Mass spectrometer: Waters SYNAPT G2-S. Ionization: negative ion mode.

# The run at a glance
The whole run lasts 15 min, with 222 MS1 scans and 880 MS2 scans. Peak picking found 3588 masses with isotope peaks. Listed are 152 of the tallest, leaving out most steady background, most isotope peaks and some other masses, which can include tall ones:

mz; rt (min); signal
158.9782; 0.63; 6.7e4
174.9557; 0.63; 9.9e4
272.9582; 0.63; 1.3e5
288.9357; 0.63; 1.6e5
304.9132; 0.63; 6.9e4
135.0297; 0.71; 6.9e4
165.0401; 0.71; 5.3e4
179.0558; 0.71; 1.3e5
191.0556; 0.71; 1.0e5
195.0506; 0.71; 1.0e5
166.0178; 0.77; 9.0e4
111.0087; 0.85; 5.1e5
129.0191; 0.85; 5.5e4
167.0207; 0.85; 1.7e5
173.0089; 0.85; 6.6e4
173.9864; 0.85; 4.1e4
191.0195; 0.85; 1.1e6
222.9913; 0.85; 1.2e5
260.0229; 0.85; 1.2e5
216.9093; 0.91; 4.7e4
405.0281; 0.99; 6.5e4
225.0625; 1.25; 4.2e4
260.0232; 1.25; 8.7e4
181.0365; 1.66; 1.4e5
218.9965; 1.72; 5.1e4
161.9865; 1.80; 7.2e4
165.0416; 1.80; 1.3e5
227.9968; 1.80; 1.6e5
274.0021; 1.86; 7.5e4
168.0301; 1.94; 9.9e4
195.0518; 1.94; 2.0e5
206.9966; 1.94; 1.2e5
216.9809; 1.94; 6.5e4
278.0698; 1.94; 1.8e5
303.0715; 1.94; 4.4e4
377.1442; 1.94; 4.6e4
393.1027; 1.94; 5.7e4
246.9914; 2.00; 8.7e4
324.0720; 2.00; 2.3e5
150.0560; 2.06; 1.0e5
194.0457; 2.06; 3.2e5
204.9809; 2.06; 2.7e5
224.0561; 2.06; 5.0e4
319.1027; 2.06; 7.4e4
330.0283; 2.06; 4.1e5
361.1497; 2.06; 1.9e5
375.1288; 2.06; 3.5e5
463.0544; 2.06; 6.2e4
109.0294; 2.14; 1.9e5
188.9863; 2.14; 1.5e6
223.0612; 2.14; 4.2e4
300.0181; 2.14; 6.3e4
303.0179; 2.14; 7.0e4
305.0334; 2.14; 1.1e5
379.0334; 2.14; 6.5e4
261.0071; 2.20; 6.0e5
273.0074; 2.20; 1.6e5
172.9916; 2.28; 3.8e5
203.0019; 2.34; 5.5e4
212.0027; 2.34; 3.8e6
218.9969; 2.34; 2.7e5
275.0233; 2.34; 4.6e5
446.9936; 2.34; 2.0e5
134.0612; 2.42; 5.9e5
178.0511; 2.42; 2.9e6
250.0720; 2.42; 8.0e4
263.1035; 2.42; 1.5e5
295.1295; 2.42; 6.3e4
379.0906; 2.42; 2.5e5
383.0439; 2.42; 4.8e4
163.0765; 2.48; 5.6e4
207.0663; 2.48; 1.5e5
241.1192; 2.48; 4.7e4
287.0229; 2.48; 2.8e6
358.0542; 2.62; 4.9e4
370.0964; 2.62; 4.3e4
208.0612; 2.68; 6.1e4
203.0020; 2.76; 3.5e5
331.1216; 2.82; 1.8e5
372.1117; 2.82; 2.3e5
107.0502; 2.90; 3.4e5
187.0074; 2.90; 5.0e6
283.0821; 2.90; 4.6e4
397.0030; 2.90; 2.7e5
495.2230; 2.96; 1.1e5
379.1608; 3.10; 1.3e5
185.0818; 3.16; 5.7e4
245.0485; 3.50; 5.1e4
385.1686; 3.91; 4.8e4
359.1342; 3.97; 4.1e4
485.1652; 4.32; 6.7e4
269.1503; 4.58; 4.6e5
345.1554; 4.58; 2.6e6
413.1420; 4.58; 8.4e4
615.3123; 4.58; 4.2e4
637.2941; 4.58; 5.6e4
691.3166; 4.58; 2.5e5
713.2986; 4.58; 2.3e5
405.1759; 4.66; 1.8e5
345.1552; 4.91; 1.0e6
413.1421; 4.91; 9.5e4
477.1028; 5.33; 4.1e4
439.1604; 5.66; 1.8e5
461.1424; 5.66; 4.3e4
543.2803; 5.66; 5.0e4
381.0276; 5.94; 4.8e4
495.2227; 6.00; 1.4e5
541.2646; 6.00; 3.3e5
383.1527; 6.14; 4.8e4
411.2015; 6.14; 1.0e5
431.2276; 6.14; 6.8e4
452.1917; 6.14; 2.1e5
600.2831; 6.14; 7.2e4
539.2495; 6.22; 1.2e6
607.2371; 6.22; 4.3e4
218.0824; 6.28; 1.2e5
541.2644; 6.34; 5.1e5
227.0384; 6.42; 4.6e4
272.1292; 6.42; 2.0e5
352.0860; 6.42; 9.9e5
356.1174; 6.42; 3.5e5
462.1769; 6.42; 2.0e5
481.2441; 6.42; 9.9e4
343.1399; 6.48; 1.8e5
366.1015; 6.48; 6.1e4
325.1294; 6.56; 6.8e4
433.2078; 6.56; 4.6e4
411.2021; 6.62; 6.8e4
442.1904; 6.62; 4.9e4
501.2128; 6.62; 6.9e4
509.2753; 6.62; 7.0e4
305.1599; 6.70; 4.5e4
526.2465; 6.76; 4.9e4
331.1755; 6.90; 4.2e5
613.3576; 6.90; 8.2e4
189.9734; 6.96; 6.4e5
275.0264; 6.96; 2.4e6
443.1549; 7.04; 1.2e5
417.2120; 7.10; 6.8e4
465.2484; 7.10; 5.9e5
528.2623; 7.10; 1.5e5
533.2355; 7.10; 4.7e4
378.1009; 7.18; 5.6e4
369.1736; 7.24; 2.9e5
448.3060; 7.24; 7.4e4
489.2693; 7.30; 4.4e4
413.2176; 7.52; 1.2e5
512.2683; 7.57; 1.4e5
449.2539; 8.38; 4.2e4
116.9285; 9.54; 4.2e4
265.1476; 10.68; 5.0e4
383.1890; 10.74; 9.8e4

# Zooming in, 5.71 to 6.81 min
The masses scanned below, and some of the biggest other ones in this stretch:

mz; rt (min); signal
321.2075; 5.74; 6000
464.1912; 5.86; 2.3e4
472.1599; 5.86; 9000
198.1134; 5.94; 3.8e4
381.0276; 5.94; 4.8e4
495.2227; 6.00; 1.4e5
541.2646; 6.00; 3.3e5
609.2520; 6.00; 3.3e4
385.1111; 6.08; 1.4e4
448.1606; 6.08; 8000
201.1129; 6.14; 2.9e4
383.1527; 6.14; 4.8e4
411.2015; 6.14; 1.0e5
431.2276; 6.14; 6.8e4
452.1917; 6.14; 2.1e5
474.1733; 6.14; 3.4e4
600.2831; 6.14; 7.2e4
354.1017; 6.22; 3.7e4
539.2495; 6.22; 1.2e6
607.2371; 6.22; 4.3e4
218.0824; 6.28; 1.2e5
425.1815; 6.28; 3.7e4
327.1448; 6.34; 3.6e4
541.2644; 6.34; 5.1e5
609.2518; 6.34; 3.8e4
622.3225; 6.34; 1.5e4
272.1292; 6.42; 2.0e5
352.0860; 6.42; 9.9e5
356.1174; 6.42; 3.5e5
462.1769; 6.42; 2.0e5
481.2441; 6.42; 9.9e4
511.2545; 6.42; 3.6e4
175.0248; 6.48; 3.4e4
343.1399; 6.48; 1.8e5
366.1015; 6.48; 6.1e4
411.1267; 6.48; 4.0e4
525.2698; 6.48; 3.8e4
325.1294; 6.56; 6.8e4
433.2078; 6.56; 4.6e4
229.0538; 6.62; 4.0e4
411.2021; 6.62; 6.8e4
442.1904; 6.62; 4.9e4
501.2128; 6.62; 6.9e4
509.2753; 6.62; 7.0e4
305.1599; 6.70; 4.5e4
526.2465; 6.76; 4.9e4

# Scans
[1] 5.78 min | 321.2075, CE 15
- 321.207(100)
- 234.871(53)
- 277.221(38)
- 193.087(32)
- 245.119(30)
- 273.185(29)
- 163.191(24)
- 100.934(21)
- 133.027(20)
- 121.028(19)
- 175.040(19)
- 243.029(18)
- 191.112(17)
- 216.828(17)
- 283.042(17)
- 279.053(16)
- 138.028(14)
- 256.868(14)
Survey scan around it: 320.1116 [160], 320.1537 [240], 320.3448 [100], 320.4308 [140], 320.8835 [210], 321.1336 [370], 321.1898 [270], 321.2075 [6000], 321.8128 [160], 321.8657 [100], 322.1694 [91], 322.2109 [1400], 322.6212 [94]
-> Best ion formula, uncertain: C19H29O4-. A better scan would help confirm this. Some main peaks are unassigned, so the spectrum may be mixed.

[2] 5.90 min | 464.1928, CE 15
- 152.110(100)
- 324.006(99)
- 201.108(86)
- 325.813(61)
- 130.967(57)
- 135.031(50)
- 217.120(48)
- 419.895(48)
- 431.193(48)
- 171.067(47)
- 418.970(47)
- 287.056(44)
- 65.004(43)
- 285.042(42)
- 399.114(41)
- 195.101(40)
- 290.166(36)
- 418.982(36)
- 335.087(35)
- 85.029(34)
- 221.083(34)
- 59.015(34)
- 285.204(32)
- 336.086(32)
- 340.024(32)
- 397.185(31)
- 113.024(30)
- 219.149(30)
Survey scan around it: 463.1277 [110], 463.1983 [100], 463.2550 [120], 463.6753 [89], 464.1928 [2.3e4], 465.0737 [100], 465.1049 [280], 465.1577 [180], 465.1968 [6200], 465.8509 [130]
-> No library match. Formula: undetermined.

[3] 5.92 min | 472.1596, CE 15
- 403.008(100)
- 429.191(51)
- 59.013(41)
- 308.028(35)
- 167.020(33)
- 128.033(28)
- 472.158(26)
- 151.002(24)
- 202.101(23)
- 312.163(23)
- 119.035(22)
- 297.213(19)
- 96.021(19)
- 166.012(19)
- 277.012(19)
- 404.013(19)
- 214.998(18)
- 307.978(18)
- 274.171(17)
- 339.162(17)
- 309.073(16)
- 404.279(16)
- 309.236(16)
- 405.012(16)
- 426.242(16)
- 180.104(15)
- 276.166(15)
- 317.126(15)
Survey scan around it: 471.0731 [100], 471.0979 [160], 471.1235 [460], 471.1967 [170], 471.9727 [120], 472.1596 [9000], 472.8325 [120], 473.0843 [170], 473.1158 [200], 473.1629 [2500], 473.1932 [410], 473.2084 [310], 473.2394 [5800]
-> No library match. Formula: undetermined.

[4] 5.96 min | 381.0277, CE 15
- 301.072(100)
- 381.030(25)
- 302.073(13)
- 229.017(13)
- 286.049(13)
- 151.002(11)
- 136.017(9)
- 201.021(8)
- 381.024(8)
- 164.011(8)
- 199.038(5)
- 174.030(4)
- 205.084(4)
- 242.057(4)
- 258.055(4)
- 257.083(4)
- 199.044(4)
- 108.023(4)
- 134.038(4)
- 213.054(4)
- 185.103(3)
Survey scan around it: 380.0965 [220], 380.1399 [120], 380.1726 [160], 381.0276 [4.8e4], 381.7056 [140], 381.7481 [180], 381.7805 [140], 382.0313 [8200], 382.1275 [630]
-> C16H13O9S-; most likely C16H14O9S as [M-H]-. No structure assigned.
Annotated peaks:
  381.030 C16H13O9S- precursor
  301.072 C16H13O6- loss of SO3
  229.017 C9H9O5S-
Possible structures for C16H14O9S [M-H]- (probability):
  hesperetin 3'-O-sulfate, COc1ccc(C2CC(=O)c3c(O)cc(O)cc3O2)cc1OS(=O)(=O)O: 0.11
  COc1cc(C2CC(=O)c3c(O)cc(O)cc3O2)ccc1OS(=O)(=O)O (in silico): 0.03
  something else: 0.86

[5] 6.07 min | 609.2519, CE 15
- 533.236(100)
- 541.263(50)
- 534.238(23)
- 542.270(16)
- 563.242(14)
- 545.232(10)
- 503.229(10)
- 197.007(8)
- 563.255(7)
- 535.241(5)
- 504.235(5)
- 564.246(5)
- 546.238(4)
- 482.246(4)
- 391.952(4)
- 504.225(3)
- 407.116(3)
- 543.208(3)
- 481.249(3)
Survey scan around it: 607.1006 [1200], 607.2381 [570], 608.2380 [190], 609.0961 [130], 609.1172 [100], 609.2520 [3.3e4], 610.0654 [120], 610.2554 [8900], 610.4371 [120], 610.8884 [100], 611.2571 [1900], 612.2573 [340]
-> Best ion formula, uncertain: C28H42NaO13-. This ion alone may not settle the call.
Annotated peaks:
  197.007 C6H6NaO6-

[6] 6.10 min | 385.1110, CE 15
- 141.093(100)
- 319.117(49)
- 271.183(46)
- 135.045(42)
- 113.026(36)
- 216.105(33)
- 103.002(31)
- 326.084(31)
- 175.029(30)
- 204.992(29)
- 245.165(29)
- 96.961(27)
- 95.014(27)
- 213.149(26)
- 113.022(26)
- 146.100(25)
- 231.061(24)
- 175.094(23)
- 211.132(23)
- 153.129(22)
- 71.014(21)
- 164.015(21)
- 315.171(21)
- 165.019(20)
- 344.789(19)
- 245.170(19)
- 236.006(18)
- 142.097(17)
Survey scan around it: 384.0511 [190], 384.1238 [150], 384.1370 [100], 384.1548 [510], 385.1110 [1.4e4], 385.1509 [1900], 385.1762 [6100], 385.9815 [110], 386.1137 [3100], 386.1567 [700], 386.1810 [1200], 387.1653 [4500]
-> Best ion formula, uncertain: C15H22NaO10-. This ion alone may not settle the call.

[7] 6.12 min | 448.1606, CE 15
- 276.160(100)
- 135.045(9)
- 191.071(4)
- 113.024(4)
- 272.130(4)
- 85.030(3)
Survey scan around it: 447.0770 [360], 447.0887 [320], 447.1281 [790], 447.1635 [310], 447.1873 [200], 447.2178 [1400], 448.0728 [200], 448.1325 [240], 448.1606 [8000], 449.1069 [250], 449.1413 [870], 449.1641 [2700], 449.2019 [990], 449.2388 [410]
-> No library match. Candidate ion formulas, none certain: C22H26NO9- 0.72. Top candidate: [M-H]- of C22H27NO9. Assuming C22H26NO9-: fragment formulas: 276.160 C16H22NO3-, 191.071 C11H11O3-, 135.045 C8H7O2-, 113.024 C5H5O3-.

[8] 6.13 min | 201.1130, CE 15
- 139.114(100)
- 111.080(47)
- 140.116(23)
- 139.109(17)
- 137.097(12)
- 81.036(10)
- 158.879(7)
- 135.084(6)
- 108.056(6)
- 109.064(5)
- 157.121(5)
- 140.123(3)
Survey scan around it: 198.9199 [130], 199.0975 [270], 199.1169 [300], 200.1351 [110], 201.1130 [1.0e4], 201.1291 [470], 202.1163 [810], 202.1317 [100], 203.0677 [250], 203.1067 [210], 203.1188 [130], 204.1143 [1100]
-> Composition C10H17O4-; not identified further. Class: Fatty Acyls.
Annotated peaks:
  139.114 C9H15O- loss of CH2O3
  137.097 C9H13O- loss of CH2O2 + H2O
  111.080 C7H11O- loss of C3H6O3

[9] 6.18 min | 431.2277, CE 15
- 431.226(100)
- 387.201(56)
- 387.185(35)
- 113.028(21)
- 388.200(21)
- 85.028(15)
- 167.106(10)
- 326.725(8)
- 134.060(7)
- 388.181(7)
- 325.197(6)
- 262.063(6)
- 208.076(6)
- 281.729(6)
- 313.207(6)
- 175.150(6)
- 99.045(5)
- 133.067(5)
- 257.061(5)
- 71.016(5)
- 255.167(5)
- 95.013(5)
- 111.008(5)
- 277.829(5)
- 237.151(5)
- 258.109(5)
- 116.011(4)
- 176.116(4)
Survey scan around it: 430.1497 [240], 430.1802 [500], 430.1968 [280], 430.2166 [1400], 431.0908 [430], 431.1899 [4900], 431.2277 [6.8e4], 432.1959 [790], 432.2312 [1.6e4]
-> Best ion formula, uncertain: C21H35O9-. A better scan would help confirm this.

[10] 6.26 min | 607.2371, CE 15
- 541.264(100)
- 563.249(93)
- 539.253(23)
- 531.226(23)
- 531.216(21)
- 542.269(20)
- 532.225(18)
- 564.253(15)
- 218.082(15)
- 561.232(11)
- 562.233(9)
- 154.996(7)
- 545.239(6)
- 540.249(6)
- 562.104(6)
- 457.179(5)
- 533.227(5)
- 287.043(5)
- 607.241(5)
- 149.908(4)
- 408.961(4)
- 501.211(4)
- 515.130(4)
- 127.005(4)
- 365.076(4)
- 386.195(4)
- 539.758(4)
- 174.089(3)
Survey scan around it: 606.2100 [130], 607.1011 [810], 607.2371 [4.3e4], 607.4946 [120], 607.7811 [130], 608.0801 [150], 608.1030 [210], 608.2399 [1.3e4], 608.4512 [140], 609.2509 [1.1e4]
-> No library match. Formula: undetermined. Mass differences fit CO2 to 563.249, CH2O2 to 561.232.

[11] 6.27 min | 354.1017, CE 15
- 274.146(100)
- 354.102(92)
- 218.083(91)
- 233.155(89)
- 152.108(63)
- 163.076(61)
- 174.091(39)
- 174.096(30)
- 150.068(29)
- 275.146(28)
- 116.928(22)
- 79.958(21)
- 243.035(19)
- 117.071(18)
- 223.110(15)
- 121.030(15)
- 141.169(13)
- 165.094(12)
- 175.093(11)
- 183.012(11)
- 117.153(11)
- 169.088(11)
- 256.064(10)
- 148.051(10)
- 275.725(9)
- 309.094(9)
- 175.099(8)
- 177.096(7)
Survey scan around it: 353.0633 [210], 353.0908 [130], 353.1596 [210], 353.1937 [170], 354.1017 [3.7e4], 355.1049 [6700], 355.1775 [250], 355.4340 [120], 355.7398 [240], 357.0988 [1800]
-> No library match. Formula: undetermined. Mass differences fit SO3 to 274.146.

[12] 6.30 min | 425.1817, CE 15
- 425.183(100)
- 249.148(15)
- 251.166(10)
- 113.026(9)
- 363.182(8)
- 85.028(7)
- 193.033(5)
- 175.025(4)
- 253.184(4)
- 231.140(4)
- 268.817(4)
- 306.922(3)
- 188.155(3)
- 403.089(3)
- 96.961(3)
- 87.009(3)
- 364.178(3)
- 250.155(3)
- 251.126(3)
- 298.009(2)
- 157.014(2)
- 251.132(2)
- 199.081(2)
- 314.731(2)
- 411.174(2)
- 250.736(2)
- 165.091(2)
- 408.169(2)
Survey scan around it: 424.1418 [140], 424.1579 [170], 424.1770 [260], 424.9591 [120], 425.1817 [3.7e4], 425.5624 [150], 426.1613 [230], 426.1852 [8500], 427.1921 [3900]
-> Best ion formula, uncertain: C21H29O9-.

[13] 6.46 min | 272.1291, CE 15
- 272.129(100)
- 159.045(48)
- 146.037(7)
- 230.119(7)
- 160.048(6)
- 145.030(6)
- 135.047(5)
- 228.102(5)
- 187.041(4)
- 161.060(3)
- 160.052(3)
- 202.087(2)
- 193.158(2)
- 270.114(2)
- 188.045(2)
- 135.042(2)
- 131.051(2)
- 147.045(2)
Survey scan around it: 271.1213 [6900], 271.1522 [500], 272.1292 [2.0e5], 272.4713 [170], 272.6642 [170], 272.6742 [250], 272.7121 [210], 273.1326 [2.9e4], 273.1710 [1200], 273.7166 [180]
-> Composition C16H18NO3-; not identified further.
Annotated peaks:
  272.129 C16H18NO3- precursor
  230.119 C14H16NO2- loss of C2H2O
  228.102 C14H14NO2- loss of C2H4O
  202.087 C12H12NO2- loss of C4H6O
  187.041 C11H7O3- loss of C5H11N
  161.060 C10H9O2-
  159.045 C10H7O2-
  145.030 C9H5O2-
  135.047 C8H7O2-

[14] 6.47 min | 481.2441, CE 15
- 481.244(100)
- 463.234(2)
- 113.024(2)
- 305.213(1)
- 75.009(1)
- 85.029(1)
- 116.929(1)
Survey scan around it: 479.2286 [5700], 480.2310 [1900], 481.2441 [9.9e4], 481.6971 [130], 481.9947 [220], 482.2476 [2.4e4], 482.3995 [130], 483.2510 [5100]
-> C25H37O9-; most likely C25H38O9 as [M-H]-. No structure assigned. Class: Steroids and steroid derivatives.
Annotated peaks:
  481.244 C25H37O9- precursor
  463.234 C25H35O8- loss of H2O
  305.213 C19H29O3-
  113.024 C5H5O3-
  85.029 C4H5O2-
  75.009 C2H3O3-
Possible structures for C25H38O9 [M-H]- (probability):
  11-beta-hydroxyandrosterone-3-glucuronide, CC12CC(O)C3C(CCC4CC(OC5OC(C(=O)O)C(O)C(O)C5O)CCC43C)C1CCC2=O: 0.11
  CC12CCC3C(CCC4CC(OC5OC(C(=O)O)C(O)C(O)C5O)CC(O)C43C)C1CCC2=O: 0.05
  something else: 0.84

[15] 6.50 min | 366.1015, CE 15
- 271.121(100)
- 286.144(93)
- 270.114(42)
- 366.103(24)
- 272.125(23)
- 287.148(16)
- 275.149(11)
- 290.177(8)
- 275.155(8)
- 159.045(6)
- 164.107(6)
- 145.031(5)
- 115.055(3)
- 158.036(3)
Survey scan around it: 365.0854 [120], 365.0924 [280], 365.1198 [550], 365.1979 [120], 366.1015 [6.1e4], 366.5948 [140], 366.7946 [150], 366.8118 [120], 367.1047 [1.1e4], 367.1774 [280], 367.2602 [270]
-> C17H20NO6S-; most likely C17H21NO6S as [M-H]-. No structure assigned.
Annotated peaks:
  366.103 C17H20NO6S- precursor
  286.144 C17H20NO3- loss of SO3
  270.114 C16H16NO3- loss of CH4O3S
  164.107 C10H14NO-
  159.045 C10H7O2-
  145.031 C9H5O2-
Possible structures for C17H21NO6S [M-H]- (probability):
  COc1cc(C=CC=CC(=O)N2CCCCC2)ccc1OS(=O)(=O)O (in silico): 0.12
  COc1ccc(C=CC=CC(=O)N2CCCCC2)cc1OS(=O)(=O)O (in silico): 0.03
  something else: 0.85

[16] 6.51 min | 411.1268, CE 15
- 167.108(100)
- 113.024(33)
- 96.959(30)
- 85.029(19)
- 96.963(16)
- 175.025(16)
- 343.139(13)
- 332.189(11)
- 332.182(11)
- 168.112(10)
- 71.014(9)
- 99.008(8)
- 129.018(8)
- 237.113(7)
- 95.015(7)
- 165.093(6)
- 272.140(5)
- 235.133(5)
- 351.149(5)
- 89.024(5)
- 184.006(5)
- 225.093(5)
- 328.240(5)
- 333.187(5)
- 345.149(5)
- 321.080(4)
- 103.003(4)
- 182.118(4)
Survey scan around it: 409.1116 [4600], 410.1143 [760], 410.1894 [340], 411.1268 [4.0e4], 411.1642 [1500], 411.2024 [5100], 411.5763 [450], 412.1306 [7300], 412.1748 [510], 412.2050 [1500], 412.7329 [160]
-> Composition C17H24NaO10-; not identified further. This ion alone may not settle the call.
Annotated peaks:
  321.080 C10H18NaO10- loss of C7H6
  225.093 C15H13O2-
  175.025 C6H7O6-
  167.108 C10H15O2-
  165.093 C10H13O2-
  113.024 C5H5O3-
  103.003 C3H3O4-
  99.008 C4H3O3-
  95.015 C5H3O2-
  89.024 C3H5O3-
  85.029 C4H5O2-
  71.014 C3H3O2-

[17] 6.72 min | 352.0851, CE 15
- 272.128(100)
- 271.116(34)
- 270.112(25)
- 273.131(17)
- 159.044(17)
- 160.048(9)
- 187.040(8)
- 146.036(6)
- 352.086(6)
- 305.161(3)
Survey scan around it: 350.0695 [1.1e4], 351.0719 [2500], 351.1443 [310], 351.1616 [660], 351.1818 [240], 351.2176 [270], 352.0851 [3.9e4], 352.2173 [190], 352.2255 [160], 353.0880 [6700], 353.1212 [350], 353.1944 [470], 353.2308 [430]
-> C16H18NO6S-; most likely C16H19NO6S as [M-H]-. No structure assigned. A better scan would help confirm this.
Annotated peaks:
  352.086 C16H18NO6S- precursor
  272.128 C16H18NO3- loss of SO3
  270.112 C16H16NO3- loss of H2O3S
  187.040 C11H7O3-
  159.044 C10H7O2-

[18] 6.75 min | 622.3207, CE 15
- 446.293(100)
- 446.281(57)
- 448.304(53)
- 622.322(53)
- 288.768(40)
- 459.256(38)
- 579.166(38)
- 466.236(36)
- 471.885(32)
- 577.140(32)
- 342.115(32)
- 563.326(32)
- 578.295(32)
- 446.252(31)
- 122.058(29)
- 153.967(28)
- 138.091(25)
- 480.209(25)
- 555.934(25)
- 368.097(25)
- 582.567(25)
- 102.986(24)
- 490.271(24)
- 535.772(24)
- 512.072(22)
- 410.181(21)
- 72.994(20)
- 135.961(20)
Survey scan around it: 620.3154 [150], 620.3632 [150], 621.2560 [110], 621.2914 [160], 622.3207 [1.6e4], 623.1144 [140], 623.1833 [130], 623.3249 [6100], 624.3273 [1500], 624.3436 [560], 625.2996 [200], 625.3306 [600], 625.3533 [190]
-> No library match. Formula: undetermined. Mass differences fit C6H8O6 to 446.293.

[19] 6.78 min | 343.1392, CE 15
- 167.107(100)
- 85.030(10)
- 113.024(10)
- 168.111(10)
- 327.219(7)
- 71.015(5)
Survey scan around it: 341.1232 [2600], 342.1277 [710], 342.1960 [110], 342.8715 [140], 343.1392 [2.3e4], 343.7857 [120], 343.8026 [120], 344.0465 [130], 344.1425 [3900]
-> C16H23O8-; most likely C16H24O8 as [M-H]-. No structure assigned. A better scan would help confirm this.
Annotated peaks:
  167.107 C10H15O2-
  113.024 C5H5O3-
  85.030 C4H5O2-
  71.015 C3H3O2-

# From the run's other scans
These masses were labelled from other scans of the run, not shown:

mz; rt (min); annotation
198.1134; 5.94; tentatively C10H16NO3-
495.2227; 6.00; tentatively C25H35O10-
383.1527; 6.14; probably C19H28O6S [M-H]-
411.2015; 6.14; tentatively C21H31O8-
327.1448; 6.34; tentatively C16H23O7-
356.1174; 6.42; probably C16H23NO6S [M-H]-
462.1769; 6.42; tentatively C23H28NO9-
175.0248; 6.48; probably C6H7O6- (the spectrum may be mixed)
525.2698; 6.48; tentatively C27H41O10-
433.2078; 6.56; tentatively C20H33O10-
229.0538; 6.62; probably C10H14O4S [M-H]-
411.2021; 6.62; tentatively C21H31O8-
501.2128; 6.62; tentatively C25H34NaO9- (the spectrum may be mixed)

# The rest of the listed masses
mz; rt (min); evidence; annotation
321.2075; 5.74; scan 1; tentatively C19H29O4- (the spectrum may be mixed)
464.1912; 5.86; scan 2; unknown
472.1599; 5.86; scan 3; unknown
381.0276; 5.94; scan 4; probably C16H14O9S [M-H]-
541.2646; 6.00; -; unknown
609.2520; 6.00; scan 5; tentatively C28H42NaO13-
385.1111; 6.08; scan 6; tentatively C15H22NaO10-
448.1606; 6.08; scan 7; unknown
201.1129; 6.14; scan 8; C10H17O4-
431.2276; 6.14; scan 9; tentatively C21H35O9-
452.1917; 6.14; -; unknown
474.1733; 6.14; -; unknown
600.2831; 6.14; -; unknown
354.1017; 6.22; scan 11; unknown
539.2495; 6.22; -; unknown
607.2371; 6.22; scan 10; unknown
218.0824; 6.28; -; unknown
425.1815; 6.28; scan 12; tentatively C21H29O9-
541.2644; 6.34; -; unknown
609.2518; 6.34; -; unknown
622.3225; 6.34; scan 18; unknown
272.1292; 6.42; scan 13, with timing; C16H18NO3-, probably an in-source fragment of the molecule that gives 352.0860 (C16H19NO6S)
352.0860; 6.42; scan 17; probably C16H19NO6S [M-H]-
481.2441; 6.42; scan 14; probably C25H38O9 [M-H]-
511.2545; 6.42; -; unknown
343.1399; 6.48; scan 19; probably C16H24O8 [M-H]-
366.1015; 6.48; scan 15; probably C17H21NO6S [M-H]-
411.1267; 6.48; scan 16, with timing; probably [M-H+HCOONa]- of the molecule that gives 343.1399 (C16H24O8)
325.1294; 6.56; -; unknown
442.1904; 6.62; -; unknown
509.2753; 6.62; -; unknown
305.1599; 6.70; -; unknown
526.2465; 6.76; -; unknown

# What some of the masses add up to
- At 6.42 min, 2 masses probably come from one molecule, C16H19NO6S: 352.0860 [M-H]- and 272.1292 fragment.
- At 6.48 min, 2 masses probably come from one molecule, C16H24O8: 343.1399 [M-H]- and 411.1267 [M-H+HCOONa]-.